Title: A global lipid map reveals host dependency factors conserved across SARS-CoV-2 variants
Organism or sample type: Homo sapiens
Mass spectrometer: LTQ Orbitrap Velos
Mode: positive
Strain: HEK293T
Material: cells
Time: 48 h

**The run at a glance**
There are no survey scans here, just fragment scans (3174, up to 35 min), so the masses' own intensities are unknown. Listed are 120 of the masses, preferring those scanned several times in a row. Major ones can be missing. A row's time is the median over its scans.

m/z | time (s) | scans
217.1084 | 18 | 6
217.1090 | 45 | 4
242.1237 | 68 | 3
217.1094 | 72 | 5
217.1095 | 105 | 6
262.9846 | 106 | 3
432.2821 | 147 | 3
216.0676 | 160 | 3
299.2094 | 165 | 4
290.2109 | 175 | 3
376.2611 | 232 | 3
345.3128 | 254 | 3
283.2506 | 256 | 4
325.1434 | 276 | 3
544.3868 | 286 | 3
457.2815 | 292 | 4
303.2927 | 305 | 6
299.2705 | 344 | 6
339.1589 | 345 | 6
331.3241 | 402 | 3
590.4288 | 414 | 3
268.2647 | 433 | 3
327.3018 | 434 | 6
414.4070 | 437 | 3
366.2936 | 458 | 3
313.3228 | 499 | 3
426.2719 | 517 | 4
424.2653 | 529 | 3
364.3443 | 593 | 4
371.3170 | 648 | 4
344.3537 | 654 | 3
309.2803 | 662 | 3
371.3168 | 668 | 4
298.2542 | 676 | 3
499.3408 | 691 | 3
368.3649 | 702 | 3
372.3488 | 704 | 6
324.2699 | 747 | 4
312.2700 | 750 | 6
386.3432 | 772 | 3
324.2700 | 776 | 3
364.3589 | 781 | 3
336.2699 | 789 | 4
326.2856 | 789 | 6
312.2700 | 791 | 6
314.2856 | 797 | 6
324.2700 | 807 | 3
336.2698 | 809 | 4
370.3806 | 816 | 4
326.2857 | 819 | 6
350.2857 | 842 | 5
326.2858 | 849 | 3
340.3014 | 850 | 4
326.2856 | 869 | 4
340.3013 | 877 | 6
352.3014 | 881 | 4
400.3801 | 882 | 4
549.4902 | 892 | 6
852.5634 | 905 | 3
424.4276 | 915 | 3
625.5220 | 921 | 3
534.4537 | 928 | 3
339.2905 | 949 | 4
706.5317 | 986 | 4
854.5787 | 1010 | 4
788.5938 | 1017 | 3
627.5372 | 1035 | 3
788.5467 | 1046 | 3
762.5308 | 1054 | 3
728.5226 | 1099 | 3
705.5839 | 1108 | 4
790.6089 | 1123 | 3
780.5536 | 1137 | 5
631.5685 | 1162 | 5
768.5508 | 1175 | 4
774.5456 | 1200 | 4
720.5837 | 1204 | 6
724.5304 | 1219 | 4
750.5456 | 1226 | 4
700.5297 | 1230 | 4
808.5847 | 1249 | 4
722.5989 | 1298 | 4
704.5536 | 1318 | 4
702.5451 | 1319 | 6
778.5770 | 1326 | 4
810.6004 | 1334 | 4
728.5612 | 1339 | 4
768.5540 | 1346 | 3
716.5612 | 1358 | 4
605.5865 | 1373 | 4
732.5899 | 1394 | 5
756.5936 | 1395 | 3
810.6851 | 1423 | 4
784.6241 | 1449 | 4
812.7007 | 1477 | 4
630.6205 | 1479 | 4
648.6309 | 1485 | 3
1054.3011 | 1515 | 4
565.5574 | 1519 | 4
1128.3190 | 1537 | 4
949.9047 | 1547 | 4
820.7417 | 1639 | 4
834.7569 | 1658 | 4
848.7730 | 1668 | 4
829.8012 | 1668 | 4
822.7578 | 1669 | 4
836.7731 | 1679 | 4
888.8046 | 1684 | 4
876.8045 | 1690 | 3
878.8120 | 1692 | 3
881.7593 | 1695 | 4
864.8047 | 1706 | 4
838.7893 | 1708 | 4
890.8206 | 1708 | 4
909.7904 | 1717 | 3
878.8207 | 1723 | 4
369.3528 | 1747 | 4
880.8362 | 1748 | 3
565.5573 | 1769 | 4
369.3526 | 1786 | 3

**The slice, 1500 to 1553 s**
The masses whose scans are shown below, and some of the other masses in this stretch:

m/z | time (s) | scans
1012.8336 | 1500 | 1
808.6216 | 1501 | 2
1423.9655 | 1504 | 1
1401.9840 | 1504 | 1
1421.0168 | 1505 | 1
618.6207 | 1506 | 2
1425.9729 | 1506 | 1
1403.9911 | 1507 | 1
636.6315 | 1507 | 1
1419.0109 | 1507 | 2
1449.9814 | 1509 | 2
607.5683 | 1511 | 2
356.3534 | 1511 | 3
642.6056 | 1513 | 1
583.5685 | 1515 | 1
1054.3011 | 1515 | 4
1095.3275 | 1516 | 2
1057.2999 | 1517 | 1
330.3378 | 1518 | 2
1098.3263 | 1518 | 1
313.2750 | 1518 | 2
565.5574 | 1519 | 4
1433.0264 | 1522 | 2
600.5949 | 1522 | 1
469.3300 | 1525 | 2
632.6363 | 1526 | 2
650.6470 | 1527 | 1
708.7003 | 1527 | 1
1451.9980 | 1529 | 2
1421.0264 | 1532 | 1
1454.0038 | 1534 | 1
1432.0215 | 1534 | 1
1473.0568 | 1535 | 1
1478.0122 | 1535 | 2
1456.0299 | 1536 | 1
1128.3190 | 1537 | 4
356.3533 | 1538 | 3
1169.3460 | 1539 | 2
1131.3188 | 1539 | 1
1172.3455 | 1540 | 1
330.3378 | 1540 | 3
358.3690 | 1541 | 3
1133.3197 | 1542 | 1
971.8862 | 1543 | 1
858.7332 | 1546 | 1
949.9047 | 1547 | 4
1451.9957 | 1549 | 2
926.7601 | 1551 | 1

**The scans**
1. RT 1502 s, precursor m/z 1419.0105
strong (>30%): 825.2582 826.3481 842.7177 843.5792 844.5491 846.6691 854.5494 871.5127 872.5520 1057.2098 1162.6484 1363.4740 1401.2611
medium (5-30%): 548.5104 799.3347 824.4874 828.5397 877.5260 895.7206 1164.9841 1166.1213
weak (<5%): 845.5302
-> Ion formula probably C77H146NO17P2+. Some main peaks are unassigned, so the spectrum may be mixed.

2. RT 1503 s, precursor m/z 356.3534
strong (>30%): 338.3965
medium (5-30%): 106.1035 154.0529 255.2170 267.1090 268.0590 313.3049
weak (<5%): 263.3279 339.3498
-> Ion formula probably C22H46NO2+. Some main peaks are unassigned, so the spectrum may be mixed.

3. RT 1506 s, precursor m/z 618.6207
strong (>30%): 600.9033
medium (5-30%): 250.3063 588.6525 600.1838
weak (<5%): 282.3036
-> Likely inorganic or metal-containing ion.

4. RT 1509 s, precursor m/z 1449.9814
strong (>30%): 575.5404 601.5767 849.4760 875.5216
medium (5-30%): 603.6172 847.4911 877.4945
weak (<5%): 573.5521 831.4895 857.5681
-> Ion formula probably C79H144NaO17P2+. Another ion of the same compound would help confirm this. Some main peaks are unassigned, so the spectrum may be mixed.

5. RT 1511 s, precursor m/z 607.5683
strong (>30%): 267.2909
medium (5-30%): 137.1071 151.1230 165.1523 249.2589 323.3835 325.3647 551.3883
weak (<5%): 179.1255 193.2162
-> The ion is C39H75O4+. This scan alone may not settle the call. Some main peaks are unassigned, so the spectrum may be mixed.

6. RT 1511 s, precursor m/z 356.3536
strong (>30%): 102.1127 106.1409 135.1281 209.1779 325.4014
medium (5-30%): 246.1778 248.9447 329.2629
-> The ion is C22H46NO2+. Some main peaks are unassigned, so the spectrum may be mixed.

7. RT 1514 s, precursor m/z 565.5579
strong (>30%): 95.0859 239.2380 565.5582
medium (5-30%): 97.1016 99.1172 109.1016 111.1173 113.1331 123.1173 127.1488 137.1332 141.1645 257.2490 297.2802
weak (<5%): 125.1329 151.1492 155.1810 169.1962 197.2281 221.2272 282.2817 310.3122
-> Candidate ion formulas, none certain: C37H73O3+, score 0.90. The first would be C37H72O3 as [M+H]+. Under C37H73O3+: fragments: 297.2802 C19H37O2+, 257.2490 C16H33O2+, 239.2380 C16H31O+, 221.2272 C16H29+, 197.2281 C14H29+, 169.1962 C12H25+, 155.1810 C11H23+, 151.1492 C11H19+, 141.1645 C10H21+, 137.1332 C10H17+, 127.1488 C9H19+, 125.1329 C9H17+, 123.1173 C9H15+, 113.1331 C8H17+, 111.1173 C8H15+, 109.1016 C8H13+, 99.1172 C7H15+, 97.1016 C7H13+, 95.0859 C7H11+.

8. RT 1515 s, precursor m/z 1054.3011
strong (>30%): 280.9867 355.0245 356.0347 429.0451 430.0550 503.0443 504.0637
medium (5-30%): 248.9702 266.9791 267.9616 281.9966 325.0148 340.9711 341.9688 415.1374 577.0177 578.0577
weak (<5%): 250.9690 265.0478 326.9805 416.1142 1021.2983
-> Likely siloxane background ion. This scan alone may not settle the call.

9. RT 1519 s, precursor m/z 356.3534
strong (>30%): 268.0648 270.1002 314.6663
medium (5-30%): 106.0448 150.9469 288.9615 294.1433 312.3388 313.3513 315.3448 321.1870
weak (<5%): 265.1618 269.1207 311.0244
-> The ion is C22H46NO2+. Some main peaks are unassigned, so the spectrum may be mixed.

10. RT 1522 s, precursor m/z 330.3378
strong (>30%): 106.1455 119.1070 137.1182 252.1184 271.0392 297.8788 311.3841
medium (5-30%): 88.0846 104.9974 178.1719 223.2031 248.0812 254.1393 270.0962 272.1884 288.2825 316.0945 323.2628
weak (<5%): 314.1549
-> Ion formula probably C20H44NO2+. Some main peaks are unassigned, so the spectrum may be mixed.

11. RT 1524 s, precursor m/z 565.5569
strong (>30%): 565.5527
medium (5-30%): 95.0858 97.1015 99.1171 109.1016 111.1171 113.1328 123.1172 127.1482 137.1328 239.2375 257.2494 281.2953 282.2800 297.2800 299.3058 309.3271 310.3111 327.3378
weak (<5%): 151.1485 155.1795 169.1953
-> Small ions: 169.1953 C12H25+, 155.1795 C11H23+, 151.1485 C11H19+, 137.1328 C10H17+, 127.1482 C9H19+, 123.1172 C9H15+, 113.1328 C8H17+, 111.1171 C8H15+, 109.1016 C8H13+, 99.1171 C7H15+, 97.1015 C7H13+, 95.0858 C7H11+.

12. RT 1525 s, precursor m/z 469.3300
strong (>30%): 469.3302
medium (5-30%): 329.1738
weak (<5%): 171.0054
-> Likely formula C28H46O4 ([M+Na]+, ion C28H46NaO4+). This scan alone may not settle the call.
Peaks:
329.1738 C18H26NaO4+
469.3302 C28H46NaO4+ precursor

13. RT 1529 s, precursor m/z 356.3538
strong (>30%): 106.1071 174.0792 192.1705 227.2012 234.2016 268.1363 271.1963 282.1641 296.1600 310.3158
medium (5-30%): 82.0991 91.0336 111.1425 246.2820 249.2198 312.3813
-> Ion formula probably C22H46NO2+. Some main peaks are unassigned, so the spectrum may be mixed.

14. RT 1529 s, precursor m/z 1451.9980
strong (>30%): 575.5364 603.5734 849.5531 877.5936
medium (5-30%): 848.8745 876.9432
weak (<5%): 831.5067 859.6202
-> Ion formula probably C79H146NaO17P2+. This scan alone may not settle the call. Some main peaks are unassigned, so the spectrum may be mixed.

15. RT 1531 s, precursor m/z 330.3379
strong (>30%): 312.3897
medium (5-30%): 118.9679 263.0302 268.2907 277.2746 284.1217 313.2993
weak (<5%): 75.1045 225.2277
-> Ion formula probably C20H44NO2+. Some main peaks are unassigned, so the spectrum may be mixed.

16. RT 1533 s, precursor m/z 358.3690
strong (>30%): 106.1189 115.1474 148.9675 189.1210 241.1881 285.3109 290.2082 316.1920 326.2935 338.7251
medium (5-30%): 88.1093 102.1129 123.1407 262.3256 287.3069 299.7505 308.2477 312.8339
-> Ion formula probably C22H48NO2+.

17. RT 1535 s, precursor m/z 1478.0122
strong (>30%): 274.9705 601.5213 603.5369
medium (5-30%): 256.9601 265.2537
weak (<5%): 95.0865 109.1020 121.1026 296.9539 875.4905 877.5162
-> Tentatively the lipid CL 72:5 (C81H148O17P2, [M+Na]+).
Peaks:
95.0865 C7H11+
109.1020 C8H13+
121.1026 C9H13+
256.9601 C3H8NaO8P2+
265.2537 C18H33O+
274.9705 C3H10NaO9P2+

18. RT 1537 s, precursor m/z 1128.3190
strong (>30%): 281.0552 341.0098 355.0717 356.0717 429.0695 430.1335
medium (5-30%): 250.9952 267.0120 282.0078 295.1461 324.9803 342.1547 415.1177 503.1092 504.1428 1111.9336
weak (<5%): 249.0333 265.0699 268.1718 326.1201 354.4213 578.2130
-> Likely siloxane background ion. This scan alone may not settle the call.

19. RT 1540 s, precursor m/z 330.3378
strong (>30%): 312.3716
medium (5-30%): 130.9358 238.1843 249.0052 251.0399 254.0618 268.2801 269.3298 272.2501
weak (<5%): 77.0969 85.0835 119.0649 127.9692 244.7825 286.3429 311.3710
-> Ion formula probably C20H44NO2+. Some main peaks are unassigned, so the spectrum may be mixed.

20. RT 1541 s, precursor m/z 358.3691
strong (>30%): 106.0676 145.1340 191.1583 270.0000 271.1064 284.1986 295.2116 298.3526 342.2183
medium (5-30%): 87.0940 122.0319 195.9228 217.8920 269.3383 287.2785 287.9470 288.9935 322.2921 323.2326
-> Ion formula probably C22H48NO2+. Some main peaks are unassigned, so the spectrum may be mixed.

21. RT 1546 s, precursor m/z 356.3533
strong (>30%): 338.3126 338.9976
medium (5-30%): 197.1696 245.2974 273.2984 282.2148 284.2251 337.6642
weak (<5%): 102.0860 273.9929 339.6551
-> Ion formula probably C22H46NO2+. Some main peaks are unassigned, so the spectrum may be mixed.

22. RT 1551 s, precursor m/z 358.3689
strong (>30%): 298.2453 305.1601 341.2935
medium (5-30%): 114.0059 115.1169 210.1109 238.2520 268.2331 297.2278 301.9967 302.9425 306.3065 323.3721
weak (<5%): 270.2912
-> Ion formula probably C22H48NO2+. Some main peaks are unassigned, so the spectrum may be mixed.

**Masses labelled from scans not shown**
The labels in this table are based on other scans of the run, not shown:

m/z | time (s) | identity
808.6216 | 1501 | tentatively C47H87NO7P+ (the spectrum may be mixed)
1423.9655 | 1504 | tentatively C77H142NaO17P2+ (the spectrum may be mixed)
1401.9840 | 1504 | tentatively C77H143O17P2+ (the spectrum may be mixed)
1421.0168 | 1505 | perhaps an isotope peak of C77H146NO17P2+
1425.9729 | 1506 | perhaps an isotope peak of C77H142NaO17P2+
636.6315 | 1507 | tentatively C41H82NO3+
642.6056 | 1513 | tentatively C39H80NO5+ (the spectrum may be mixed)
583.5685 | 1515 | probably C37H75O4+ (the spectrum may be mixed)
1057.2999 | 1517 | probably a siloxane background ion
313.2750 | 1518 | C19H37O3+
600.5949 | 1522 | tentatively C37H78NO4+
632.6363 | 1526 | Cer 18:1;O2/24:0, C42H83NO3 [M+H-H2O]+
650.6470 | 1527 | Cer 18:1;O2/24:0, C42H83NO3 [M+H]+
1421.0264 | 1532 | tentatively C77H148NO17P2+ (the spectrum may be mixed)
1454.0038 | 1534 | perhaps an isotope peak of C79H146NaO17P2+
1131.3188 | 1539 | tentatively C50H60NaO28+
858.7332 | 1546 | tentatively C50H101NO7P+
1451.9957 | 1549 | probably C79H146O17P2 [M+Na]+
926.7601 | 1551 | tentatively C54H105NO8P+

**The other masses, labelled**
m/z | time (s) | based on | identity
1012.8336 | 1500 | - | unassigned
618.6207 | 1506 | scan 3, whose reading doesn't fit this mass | unassigned
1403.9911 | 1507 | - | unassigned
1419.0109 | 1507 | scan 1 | tentatively C77H146NO17P2+ (the spectrum may be mixed)
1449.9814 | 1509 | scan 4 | tentatively C79H144NaO17P2+ (the spectrum may be mixed)
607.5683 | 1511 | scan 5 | probably C39H75O4+ (the spectrum may be mixed)
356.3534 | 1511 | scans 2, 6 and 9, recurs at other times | tentatively C22H46NO2+ (the spectrum may be mixed) (perhaps background, or a peak's tail)
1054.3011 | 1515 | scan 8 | probably a siloxane background ion
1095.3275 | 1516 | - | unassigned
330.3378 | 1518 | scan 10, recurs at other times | tentatively C20H44NO2+ (the spectrum may be mixed) (perhaps background, or a peak's tail)
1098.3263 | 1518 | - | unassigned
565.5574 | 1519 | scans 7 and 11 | unassigned
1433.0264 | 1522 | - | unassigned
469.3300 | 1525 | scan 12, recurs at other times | probably C28H46O4 [M+Na]+ (perhaps background, or a peak's tail)
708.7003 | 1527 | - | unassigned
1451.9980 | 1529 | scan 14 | tentatively C79H146NaO17P2+ (the spectrum may be mixed)
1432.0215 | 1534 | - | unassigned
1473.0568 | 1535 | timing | probably [M+NH4]+ of the molecule that gives 1478.0122 (tentatively CL 72:5)
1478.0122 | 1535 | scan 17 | tentatively CL 72:5, C81H148O17P2 [M+Na]+
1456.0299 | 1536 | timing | probably [M+H]+ of the molecule that gives 1478.0122 (tentatively CL 72:5)
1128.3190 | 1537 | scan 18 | probably a siloxane background ion
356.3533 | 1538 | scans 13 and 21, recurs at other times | tentatively C22H46NO2+ (the spectrum may be mixed) (perhaps background, or a peak's tail)
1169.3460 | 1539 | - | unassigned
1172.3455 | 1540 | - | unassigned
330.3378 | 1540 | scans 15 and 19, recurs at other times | tentatively C20H44NO2+ (the spectrum may be mixed) (perhaps background, or a peak's tail)
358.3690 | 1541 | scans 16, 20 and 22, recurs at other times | tentatively C22H48NO2+ (perhaps background, or a peak's tail)
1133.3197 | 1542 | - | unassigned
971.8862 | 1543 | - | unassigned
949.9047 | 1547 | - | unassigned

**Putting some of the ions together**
- At 1535 s, 3 masses probably come from one molecule, tentatively CL 72:5 (C81H148O17P2): 1478.0122 [M+Na]+, 1456.0299 [M+H]+ and 1473.0568 [M+NH4]+.